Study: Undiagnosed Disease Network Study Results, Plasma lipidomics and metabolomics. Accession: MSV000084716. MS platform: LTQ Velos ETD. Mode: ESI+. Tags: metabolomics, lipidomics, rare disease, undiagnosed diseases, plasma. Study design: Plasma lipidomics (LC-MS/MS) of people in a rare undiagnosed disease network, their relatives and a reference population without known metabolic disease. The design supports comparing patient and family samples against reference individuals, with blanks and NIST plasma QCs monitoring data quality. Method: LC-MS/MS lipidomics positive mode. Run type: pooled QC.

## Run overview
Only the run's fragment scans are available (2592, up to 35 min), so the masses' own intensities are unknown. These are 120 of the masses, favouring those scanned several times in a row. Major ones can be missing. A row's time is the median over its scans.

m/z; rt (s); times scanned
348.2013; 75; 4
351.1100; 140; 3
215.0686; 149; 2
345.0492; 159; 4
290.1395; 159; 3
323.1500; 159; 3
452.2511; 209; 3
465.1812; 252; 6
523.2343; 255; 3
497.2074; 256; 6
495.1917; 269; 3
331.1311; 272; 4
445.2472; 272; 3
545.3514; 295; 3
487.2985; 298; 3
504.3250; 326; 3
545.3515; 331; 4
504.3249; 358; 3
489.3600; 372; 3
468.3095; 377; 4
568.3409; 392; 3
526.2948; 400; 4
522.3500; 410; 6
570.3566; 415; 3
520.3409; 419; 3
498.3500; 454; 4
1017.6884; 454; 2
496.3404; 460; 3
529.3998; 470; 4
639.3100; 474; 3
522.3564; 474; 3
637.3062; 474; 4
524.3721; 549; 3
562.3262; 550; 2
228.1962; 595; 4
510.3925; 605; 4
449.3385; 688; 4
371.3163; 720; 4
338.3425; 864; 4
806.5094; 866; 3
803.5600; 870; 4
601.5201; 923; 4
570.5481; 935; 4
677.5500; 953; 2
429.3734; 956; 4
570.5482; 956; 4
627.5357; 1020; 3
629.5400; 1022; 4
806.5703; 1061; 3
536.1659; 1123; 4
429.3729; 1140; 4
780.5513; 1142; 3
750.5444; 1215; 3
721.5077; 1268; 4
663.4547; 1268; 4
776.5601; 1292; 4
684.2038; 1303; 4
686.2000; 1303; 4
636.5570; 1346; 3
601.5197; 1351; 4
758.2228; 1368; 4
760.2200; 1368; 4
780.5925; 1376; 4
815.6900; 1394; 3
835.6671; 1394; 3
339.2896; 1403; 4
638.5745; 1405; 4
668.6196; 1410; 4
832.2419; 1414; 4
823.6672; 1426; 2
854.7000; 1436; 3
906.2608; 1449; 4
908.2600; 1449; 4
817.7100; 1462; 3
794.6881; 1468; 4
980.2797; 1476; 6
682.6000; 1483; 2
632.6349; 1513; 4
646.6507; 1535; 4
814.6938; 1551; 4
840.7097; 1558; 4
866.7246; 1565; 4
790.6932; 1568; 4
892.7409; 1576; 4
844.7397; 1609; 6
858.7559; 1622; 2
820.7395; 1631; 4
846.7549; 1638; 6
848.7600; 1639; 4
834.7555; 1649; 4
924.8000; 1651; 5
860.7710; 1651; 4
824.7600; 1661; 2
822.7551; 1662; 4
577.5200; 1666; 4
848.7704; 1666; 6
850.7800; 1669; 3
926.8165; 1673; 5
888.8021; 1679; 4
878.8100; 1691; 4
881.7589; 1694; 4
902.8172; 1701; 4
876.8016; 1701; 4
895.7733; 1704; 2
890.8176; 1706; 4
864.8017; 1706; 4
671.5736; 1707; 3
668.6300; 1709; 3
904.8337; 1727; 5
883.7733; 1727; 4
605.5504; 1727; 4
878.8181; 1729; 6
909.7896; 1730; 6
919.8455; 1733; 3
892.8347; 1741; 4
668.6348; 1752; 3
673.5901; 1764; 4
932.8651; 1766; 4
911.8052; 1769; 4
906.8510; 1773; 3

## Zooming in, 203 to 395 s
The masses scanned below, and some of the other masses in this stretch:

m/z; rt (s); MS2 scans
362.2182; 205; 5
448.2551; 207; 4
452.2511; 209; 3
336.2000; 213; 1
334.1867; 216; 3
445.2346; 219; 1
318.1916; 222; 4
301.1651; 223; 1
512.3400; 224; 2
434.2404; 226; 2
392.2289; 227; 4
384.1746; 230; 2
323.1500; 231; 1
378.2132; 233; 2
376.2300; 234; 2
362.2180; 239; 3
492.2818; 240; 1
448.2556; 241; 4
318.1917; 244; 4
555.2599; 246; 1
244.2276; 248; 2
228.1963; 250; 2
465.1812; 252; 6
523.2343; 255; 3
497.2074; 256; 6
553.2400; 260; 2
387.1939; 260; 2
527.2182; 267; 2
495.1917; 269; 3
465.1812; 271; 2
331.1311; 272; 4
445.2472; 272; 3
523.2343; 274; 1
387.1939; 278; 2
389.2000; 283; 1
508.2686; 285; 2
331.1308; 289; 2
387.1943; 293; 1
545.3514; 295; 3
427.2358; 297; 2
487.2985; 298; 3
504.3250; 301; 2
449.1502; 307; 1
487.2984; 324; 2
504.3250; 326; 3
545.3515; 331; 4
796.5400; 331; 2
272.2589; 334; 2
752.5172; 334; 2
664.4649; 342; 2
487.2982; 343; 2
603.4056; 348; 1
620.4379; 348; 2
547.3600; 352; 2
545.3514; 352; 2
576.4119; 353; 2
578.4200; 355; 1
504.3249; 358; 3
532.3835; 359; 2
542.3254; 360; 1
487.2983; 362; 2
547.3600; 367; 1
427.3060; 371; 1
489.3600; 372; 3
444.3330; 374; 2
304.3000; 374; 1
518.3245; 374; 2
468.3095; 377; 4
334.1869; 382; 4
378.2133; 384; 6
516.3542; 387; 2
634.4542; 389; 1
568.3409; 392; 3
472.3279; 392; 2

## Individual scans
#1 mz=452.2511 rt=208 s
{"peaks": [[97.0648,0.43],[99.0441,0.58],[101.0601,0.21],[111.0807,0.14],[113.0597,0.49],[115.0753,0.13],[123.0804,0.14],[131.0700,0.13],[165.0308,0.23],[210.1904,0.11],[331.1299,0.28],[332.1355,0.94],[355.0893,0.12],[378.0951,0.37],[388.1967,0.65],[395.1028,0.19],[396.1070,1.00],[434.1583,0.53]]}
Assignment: Low-mass fragments fit 111.0807 C7H11O+, 101.0601 C5H9O2+, 99.0441 C5H7O2+. No confident formula. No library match.

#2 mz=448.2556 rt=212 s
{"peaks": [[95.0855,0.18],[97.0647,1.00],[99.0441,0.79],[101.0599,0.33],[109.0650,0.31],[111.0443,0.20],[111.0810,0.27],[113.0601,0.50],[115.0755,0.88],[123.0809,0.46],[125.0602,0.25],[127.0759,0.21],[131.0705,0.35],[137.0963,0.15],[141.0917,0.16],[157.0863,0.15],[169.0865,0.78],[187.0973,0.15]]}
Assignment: Best ion formula, uncertain: C21H38NO9+. Confidence 0.59.
Peak assignments: 95.0855 C7H11+; 97.0647 C6H9O+; 99.0441 C5H7O2+; 101.0599 C5H9O2+; 109.0650 C7H9O+; 111.0443 C6H7O2+; 111.0810 C7H11O+; 113.0601 C6H9O2+; 115.0755 C6H11O2+; 123.0809 C8H11O+; 125.0602 C7H9O2+; 127.0759 C7H11O2+; 131.0705 C6H11O3+; 137.0963 C9H13O+; 141.0917 C8H13O2+; 157.0863 C8H13O3+; 169.0865 C9H13O3+; 187.0973 C9H15O4+

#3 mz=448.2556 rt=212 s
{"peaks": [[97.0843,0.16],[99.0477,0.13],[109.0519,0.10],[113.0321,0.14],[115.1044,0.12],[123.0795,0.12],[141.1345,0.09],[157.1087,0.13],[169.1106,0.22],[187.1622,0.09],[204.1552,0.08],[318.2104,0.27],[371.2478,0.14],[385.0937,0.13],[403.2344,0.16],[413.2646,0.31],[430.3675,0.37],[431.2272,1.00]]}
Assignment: Mass differences fit CH3NO to 403.2344. Low-mass fragments fit 157.1087 C6H13N4O+. No confident formula. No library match.

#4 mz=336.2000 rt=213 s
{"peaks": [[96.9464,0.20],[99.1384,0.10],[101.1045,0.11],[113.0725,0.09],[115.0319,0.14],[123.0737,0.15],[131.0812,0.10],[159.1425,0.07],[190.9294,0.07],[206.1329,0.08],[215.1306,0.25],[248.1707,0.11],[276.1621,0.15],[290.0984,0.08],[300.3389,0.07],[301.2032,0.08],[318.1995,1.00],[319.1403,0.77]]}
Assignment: Low-mass fragments fit 131.0812 C5H11N2O2+. No confident formula. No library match.

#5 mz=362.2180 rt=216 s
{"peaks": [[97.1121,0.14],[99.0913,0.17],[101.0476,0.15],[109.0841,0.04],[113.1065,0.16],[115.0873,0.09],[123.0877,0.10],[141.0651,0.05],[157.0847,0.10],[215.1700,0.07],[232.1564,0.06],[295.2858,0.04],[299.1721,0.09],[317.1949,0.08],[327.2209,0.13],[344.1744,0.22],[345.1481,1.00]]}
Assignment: Composition C17H32NO7+; not identified further. A better scan would help confirm this. Some main peaks are unassigned, so the spectrum may be mixed.

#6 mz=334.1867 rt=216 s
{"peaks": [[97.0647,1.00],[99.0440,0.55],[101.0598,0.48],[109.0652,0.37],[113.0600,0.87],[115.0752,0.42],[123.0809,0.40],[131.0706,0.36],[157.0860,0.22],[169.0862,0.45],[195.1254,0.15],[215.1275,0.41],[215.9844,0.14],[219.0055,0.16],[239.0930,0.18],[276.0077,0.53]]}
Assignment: C15H28NO7+; most likely C15H24O7 as [M+NH4]+. No structure assigned. A better scan would help confirm this. Confidence 0.75.
Peak assignments: 97.0647 C6H9O+; 99.0440 C5H7O2+; 101.0598 C5H9O2+; 109.0652 C7H9O+; 113.0600 C6H9O2+; 115.0752 C6H11O2+; 123.0809 C8H11O+; 131.0706 C6H11O3+; 157.0860 C8H13O3+ (C7H15NO4 lost); 169.0862 C9H13O3+ (C6H15NO4 lost); 195.1254 C11H17NO2+•; 215.1275 C11H19O4+ (C4H9NO3 lost); 239.0930 C12H15O5+

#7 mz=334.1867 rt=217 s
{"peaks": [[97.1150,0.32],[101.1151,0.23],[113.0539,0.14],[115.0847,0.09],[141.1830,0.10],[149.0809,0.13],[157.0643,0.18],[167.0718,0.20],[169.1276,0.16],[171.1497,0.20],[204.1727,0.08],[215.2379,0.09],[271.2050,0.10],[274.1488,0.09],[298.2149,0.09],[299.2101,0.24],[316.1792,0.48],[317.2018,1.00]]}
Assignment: Composition C15H28NO7+; not identified further. A better scan would help confirm this. Some main peaks are unassigned, so the spectrum may be mixed.

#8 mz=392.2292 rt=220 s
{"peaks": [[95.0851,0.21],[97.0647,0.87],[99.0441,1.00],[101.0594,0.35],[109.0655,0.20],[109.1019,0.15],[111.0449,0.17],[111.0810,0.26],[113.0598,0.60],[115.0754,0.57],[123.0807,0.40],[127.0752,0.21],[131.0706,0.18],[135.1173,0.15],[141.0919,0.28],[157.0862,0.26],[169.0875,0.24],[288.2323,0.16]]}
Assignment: Best ion formula, uncertain: C18H34NO8+. Confidence 0.64.
Peak assignments: 95.0851 C7H11+; 97.0647 C6H9O+; 99.0441 C5H7O2+; 101.0594 C5H9O2+; 109.0655 C7H9O+; 109.1019 C8H13+; 111.0449 C6H7O2+; 111.0810 C7H11O+; 113.0598 C6H9O2+; 115.0754 C6H11O2+; 123.0807 C8H11O+; 127.0752 C7H11O2+; 131.0706 C6H11O3+; 135.1173 C10H15+; 141.0919 C8H13O2+; 157.0862 C8H13O3+

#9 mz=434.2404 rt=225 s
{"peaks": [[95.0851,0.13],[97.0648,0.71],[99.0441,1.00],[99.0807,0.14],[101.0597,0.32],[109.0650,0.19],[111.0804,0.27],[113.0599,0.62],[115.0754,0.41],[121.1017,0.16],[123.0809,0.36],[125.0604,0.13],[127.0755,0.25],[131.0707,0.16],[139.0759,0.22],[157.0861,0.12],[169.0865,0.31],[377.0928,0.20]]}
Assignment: Best ion formula, uncertain: C20H36NO9+. Confidence 0.71.
Peak assignments: 95.0851 C7H11+; 97.0648 C6H9O+; 99.0441 C5H7O2+; 99.0807 C6H11O+; 101.0597 C5H9O2+; 109.0650 C7H9O+; 111.0804 C7H11O+; 113.0599 C6H9O2+; 115.0754 C6H11O2+; 121.1017 C9H13+; 123.0809 C8H11O+; 125.0604 C7H9O2+; 127.0755 C7H11O2+; 131.0707 C6H11O3+; 139.0759 C8H11O2+; 157.0861 C8H13O3+; 169.0865 C9H13O3+

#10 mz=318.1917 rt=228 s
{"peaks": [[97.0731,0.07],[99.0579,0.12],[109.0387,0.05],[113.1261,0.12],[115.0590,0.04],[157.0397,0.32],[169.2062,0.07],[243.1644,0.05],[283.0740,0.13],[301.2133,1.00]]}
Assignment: Composition C15H28NO6+; not identified further. A better scan would help confirm this. Some main peaks are unassigned, so the spectrum may be mixed.

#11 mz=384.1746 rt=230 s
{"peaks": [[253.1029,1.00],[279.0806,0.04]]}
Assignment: [M+H]+ of C21H25N3O2S; best candidate, uncertain: Quetiapine, OCCOCCN1CCN(C2=Nc3ccccc3Sc3ccccc32)CC1. A better scan would help confirm this. Confidence 0.54.
Candidates for C21H25N3O2S [M+H]+, with the chance of each: Quetiapine, OCCOCCN1CCN(C2=Nc3ccccc3Sc3ccccc32)CC1: 54%; none of these: 46%
Peak assignments: 253.1029 C20H13+

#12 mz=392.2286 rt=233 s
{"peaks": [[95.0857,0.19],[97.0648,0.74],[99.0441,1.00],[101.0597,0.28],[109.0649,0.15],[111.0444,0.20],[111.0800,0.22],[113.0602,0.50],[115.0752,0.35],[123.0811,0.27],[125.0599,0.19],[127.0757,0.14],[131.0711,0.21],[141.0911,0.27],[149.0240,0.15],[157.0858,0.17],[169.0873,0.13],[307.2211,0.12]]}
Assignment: Best ion formula, uncertain: C18H34NO8+. Confidence 0.64.
Peak assignments: 95.0857 C7H11+; 97.0648 C6H9O+; 99.0441 C5H7O2+; 101.0597 C5H9O2+; 109.0649 C7H9O+; 111.0444 C6H7O2+; 111.0800 C7H11O+; 113.0602 C6H9O2+; 115.0752 C6H11O2+; 123.0811 C8H11O+; 125.0599 C7H9O2+; 127.0757 C7H11O2+; 131.0711 C6H11O3+; 141.0911 C8H13O2+; 149.0240 C8H5O3+; 157.0858 C8H13O3+; 169.0873 C9H13O3+

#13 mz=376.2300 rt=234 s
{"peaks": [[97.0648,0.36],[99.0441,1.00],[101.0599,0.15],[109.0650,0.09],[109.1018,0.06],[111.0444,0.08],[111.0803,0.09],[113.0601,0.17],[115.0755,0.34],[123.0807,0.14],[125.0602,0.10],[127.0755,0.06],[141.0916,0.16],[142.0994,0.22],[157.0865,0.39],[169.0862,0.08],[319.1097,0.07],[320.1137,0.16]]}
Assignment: Candidate ion formulas, none certain: C16H35NNaO7+, score 0.74. If right, neutral C16H35NO7, [M+Na]+. Assuming C16H35NNaO7+: fragments: 169.0862 C9H13O3+, 157.0865 C8H13O3+, 141.0916 C8H13O2+, 127.0755 C7H11O2+, 125.0602 C7H9O2+, 123.0807 C8H11O+, 115.0755 C6H11O2+, 113.0601 C6H9O2+, 111.0803 C7H11O+, 111.0444 C6H7O2+, 109.1018 C8H13+, 109.0650 C7H9O+, 101.0599 C5H9O2+, 99.0441 C5H7O2+, 97.0648 C6H9O+. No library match.

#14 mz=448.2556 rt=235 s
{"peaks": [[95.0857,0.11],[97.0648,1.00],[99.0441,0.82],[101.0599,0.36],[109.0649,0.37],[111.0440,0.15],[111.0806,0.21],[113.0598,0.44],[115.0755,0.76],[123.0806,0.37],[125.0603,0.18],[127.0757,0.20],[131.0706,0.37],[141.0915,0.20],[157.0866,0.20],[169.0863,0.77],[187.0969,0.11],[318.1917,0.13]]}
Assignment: Best ion formula, uncertain: C21H38NO9+. Confidence 0.59.
Peak assignments: 95.0857 C7H11+; 97.0648 C6H9O+; 99.0441 C5H7O2+; 101.0599 C5H9O2+; 109.0649 C7H9O+; 111.0440 C6H7O2+; 111.0806 C7H11O+; 113.0598 C6H9O2+; 115.0755 C6H11O2+; 123.0806 C8H11O+; 125.0603 C7H9O2+; 127.0757 C7H11O2+; 131.0706 C6H11O3+; 141.0915 C8H13O2+; 157.0866 C8H13O3+; 169.0863 C9H13O3+; 187.0969 C9H15O4+; 318.1917 C15H28NO6+ (C6H10O3 lost)

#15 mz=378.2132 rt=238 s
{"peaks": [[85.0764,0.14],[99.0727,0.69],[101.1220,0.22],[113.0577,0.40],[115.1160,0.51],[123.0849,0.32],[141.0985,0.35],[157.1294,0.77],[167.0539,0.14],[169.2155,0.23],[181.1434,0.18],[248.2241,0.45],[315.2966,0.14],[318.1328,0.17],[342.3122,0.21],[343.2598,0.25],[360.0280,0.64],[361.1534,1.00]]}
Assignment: Best ion formula, uncertain: C17H32NO8+. A better scan would help confirm this. Some main peaks are unassigned, so the spectrum may be mixed.

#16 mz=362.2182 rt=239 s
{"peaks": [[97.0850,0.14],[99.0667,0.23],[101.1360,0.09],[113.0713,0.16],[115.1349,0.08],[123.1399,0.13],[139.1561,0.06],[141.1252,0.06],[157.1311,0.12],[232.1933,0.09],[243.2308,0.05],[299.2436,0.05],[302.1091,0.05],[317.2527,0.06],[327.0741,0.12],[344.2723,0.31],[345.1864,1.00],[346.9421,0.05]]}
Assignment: Composition C17H32NO7+; not identified further. A better scan would help confirm this.

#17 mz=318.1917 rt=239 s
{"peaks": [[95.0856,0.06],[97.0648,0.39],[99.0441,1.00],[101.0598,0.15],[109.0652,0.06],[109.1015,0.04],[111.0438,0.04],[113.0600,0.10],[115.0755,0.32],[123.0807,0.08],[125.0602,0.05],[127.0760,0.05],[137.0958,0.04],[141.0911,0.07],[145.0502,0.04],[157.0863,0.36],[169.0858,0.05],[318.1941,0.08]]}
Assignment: C15H28NO6+; most likely C15H24O6 as [M+NH4]+. No structure assigned. Confidence 0.88.
Candidates for C15H24O6 [M+NH4]+, with the chance of each: CC=COC1C(C2COC(C)(C)O2)OC2OC(C)(C)OC21: 11%; none of these: 89%
Peak assignments: 95.0856 C7H11+; 97.0648 C6H9O+; 99.0441 C5H7O2+; 101.0598 C5H9O2+; 109.0652 C7H9O+; 109.1015 C8H13+; 111.0438 C6H7O2+; 113.0600 C6H9O2+; 115.0755 C6H11O2+; 123.0807 C8H11O+ (C7H17NO5 lost); 125.0602 C7H9O2+ (C8H19NO4 lost); 127.0760 C7H11O2+ (C8H17NO4 lost); 137.0958 C9H13O+ (C6H15NO5 lost); 141.0911 C8H13O2+ (C7H15NO4 lost); 145.0502 C6H9O4+ (C9H19NO2 lost); 157.0863 C8H13O3+ (C7H15NO3 lost); 169.0858 C9H13O3+ (C6H15NO3 lost); 318.1941 C15H28NO6+ precursor

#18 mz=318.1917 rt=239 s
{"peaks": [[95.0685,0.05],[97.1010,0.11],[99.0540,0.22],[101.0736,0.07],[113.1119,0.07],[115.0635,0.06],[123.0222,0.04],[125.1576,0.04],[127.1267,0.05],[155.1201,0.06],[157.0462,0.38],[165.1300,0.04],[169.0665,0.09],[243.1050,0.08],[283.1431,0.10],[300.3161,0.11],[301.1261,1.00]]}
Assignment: Composition C15H28NO6+; not identified further. A better scan would help confirm this. Some main peaks are unassigned, so the spectrum may be mixed.

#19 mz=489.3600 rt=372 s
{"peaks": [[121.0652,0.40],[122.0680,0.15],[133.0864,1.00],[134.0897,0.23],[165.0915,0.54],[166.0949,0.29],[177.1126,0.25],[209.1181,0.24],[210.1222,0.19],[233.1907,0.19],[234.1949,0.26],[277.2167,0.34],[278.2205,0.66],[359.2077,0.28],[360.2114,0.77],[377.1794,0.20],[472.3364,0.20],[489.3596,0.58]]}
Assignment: Composition C26H50NO7+; not identified further. The selected precursor is its M+1 isotope peak.

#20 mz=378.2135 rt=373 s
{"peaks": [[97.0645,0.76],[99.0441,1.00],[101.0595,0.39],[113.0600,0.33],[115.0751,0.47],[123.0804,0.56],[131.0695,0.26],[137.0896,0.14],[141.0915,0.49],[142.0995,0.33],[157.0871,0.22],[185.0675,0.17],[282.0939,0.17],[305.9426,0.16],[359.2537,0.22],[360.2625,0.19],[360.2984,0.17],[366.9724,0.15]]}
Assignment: Candidate ion formulas, none certain: C17H32NO8+, score 0.54. If right, neutral C17H28O8, [M+NH4]+. Assuming C17H32NO8+: assigned product ions: 157.0871 C8H13O3+, 141.0915 C8H13O2+, 123.0804 C8H11O+, 115.0751 C6H11O2+, 113.0600 C6H9O2+, 101.0595 C5H9O2+, 99.0441 C5H7O2+, 97.0645 C6H9O+. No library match.

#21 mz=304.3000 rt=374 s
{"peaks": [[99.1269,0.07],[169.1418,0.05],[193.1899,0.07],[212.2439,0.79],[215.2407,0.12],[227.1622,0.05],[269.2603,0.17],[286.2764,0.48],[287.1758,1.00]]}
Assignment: Best ion formula, uncertain: C21H38N+.

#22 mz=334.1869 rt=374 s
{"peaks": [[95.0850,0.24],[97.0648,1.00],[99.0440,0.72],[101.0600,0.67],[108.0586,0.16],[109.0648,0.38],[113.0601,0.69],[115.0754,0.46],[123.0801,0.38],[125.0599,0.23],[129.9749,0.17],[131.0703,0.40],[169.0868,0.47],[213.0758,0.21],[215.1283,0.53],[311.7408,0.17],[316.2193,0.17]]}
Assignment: C15H28NO7+; most likely C15H24O7 as [M+NH4]+. No structure assigned. A better scan would help confirm this. Confidence 0.74.
Peak assignments: 95.0850 C7H11+; 97.0648 C6H9O+; 99.0440 C5H7O2+; 101.0600 C5H9O2+; 109.0648 C7H9O+; 113.0601 C6H9O2+; 115.0754 C6H11O2+; 123.0801 C8H11O+; 125.0599 C7H9O2+; 131.0703 C6H11O3+; 169.0868 C9H13O3+ (C6H15NO4 lost); 215.1283 C11H19O4+ (C4H9NO3 lost)

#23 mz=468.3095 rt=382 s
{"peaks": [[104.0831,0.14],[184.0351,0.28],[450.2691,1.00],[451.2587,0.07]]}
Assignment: Composition C22H47NO7P+; not identified further. A better scan would help confirm this. Some main peaks are unassigned, so the spectrum may be mixed.

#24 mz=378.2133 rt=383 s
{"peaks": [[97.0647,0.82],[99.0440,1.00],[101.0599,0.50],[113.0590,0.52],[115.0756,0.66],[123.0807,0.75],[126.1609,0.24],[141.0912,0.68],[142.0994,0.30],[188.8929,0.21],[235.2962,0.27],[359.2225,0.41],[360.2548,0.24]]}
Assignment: Best ion formula, uncertain: C17H32NO8+. This spectrum alone may not be enough to confirm it. Confidence 0.56.
Peak assignments: 97.0647 C6H9O+; 99.0440 C5H7O2+; 101.0599 C5H9O2+; 113.0590 C6H9O2+; 115.0756 C6H11O2+; 123.0807 C8H11O+; 141.0912 C8H13O2+

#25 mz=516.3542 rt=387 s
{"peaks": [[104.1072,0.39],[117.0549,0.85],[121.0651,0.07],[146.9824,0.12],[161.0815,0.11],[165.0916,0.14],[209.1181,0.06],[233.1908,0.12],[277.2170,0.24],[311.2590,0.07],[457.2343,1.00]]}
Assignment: Composition C27H50NO8+; not identified further. Confidence 0.94. Likely class: Benzene and substituted derivatives.
Peak assignments: 117.0549 C5H9O3+; 121.0651 C8H9O+; 161.0815 C7H13O4+; 165.0916 C10H13O2+; 209.1181 C12H17O3+; 233.1908 C16H25O+; 277.2170 C18H29O2+; 311.2590 C19H35O3+

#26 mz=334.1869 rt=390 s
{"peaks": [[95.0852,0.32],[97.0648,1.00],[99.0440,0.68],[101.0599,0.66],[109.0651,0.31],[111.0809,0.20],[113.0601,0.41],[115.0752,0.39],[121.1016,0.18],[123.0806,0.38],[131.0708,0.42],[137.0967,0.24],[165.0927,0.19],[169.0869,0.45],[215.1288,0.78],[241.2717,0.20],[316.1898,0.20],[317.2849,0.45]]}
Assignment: C15H28NO7+; most likely C15H24O7 as [M+NH4]+. No structure assigned. A better scan would help confirm this. Confidence 0.72.
Peak assignments: 95.0852 C7H11+; 97.0648 C6H9O+; 99.0440 C5H7O2+; 101.0599 C5H9O2+; 109.0651 C7H9O+; 111.0809 C7H11O+; 113.0601 C6H9O2+; 115.0752 C6H11O2+; 121.1016 C9H13+; 123.0806 C8H11O+; 131.0708 C6H11O3+; 137.0967 C9H13O+ (C6H15NO6 lost); 169.0869 C9H13O3+ (C6H15NO4 lost); 215.1288 C11H19O4+ (C4H9NO3 lost)

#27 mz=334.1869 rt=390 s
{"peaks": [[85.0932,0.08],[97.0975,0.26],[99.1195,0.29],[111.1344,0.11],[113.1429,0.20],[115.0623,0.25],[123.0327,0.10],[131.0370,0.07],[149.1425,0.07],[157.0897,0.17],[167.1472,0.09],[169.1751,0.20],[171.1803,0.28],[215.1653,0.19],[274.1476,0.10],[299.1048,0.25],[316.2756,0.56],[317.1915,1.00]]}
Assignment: Best ion formula, uncertain: C15H28NO7+. A better scan would help confirm this. Some main peaks are unassigned, so the spectrum may be mixed.

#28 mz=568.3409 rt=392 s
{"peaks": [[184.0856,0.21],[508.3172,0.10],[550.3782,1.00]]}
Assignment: Composition C30H51NO7P+; not identified further. A better scan would help confirm this. Some main peaks are unassigned, so the spectrum may be mixed.

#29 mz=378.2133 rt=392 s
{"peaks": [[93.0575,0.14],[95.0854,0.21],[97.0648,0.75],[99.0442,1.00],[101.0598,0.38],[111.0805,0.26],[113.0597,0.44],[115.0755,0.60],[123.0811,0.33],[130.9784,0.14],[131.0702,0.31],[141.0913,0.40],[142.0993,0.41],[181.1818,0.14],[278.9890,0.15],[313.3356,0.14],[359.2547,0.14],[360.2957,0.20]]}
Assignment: Best ion formula, uncertain: C17H32NO8+. This spectrum alone may not be enough to confirm it. Confidence 0.54.
Peak assignments: 95.0854 C7H11+; 97.0648 C6H9O+; 99.0442 C5H7O2+; 101.0598 C5H9O2+; 111.0805 C7H11O+; 113.0597 C6H9O2+; 115.0755 C6H11O2+; 123.0811 C8H11O+; 131.0702 C6H11O3+; 141.0913 C8H13O2+

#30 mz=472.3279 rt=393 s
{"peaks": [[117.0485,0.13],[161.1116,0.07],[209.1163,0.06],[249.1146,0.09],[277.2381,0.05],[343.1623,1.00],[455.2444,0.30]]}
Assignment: Composition C25H46NO7+; not identified further. A better scan would help confirm this.

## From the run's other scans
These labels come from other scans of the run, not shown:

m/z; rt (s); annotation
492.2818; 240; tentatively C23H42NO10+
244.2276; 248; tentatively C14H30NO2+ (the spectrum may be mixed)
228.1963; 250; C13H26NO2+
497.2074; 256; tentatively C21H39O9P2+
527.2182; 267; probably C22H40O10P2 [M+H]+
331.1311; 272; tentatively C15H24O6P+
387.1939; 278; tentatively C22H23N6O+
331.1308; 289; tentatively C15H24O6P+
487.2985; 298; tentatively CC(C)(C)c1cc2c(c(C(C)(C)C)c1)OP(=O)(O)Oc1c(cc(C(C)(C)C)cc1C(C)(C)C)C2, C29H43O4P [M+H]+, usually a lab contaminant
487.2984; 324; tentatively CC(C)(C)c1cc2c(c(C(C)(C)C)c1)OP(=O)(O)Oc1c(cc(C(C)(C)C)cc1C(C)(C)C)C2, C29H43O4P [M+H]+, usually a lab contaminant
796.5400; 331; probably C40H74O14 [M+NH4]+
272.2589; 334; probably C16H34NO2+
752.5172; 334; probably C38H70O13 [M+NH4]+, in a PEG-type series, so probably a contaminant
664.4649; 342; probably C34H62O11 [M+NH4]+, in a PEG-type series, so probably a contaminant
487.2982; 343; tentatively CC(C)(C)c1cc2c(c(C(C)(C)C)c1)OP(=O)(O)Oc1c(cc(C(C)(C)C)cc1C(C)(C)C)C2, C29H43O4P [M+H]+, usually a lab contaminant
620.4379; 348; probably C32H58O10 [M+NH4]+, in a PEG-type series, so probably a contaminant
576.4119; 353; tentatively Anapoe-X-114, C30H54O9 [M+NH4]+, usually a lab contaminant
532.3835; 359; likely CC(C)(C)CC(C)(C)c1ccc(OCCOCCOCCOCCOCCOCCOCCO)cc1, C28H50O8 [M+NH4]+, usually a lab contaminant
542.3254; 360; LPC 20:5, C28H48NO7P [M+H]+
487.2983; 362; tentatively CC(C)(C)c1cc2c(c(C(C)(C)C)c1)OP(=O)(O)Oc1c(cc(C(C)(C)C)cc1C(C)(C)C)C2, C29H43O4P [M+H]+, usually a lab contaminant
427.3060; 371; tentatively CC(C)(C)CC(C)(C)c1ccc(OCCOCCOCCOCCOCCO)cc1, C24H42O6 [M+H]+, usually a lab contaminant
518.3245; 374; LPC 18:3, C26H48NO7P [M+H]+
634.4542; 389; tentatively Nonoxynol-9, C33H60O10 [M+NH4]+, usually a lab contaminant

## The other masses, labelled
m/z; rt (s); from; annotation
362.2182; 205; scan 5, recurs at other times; probably C17H32NO7+ (the spectrum may be mixed) (perhaps background, or a peak's tail)
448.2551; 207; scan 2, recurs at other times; tentatively C21H38NO9+ (perhaps background, or a peak's tail)
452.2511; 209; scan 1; unlabelled
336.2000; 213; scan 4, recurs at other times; unlabelled (perhaps background, or a peak's tail)
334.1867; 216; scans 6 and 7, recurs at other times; probably C15H24O7 [M+NH4]+ (perhaps background, or a peak's tail)
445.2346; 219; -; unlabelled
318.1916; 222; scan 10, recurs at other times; probably C15H28NO6+ (the spectrum may be mixed) (perhaps background, or a peak's tail)
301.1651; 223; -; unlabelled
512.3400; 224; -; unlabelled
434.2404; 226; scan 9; tentatively C20H36NO9+
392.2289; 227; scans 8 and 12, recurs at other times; tentatively C18H34NO8+ (perhaps background, or a peak's tail)
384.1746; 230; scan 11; tentatively Quetiapine, C21H25N3O2S [M+H]+
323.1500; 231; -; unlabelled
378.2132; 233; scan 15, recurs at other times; tentatively C17H32NO8+ (the spectrum may be mixed) (perhaps background, or a peak's tail)
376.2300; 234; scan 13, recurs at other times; unlabelled (perhaps background, or a peak's tail)
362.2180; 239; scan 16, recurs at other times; probably C17H32NO7+ (perhaps background, or a peak's tail)
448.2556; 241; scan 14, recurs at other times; tentatively C21H38NO9+ (perhaps background, or a peak's tail)
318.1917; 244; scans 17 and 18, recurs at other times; probably C15H24O6 [M+NH4]+ (perhaps background, or a peak's tail)
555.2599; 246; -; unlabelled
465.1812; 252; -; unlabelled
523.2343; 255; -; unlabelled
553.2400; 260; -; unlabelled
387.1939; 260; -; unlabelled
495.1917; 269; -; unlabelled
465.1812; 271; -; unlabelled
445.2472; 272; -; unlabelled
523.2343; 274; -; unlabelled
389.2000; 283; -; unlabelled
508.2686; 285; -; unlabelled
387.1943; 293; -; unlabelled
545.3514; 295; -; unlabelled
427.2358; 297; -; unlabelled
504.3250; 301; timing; probably [M+NH4]+ of the molecule that gives 487.2985 (C29H43O4P), usually a lab contaminant
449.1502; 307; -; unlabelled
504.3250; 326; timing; probably [M+NH4]+ of the molecule that gives 487.2984 (C29H43O4P), usually a lab contaminant
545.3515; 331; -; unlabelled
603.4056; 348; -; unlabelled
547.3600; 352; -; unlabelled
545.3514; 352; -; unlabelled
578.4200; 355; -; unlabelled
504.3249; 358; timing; probably [M+NH4]+ of the molecule that gives 487.2983 (C29H43O4P), usually a lab contaminant
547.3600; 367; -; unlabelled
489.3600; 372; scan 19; perhaps an isotope peak of C26H50NO7+
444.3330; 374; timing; probably [M+NH4]+ of the molecule that gives 427.3060 (tentatively CC(C)(C)CC(C)(C)c1ccc(OCCOCCOCCOCCOCCO)cc1), usually a lab contaminant
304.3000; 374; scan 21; tentatively C21H38N+
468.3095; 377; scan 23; probably C22H47NO7P+ (the spectrum may be mixed)
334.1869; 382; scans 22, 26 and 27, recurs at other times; probably C15H24O7 [M+NH4]+ (perhaps background, or a peak's tail)
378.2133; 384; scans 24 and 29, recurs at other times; tentatively C17H32NO8+ (perhaps background, or a peak's tail)
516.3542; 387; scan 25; C27H50NO8+
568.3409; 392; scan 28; probably C30H51NO7P+ (the spectrum may be mixed)
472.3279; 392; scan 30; probably C25H46NO7+

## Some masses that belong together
- At 298 s, 2 masses probably come from one molecule, tentatively CC(C)(C)c1cc2c(c(C(C)(C)C)c1)OP(=O)(O)Oc1c(cc(C(C)(C)C)cc1C(C)(C)C)C2 (C29H43O4P), usually a lab contaminant: 487.2985 [M+H]+ and 504.3250 [M+NH4]+.
- At 324 s, 2 masses probably come from one molecule, tentatively CC(C)(C)c1cc2c(c(C(C)(C)C)c1)OP(=O)(O)Oc1c(cc(C(C)(C)C)cc1C(C)(C)C)C2 (C29H43O4P), usually a lab contaminant: 487.2984 [M+H]+ and 504.3250 [M+NH4]+.
- At 362 s, 2 masses probably come from one molecule, tentatively CC(C)(C)c1cc2c(c(C(C)(C)C)c1)OP(=O)(O)Oc1c(cc(C(C)(C)C)cc1C(C)(C)C)C2 (C29H43O4P), usually a lab contaminant: 487.2983 [M+H]+ and 504.3249 [M+NH4]+.
- At 371 s, 2 masses probably come from one molecule, tentatively CC(C)(C)CC(C)(C)c1ccc(OCCOCCOCCOCCOCCO)cc1 (C24H42O6), usually a lab contaminant: 427.3060 [M+H]+ and 444.3330 [M+NH4]+.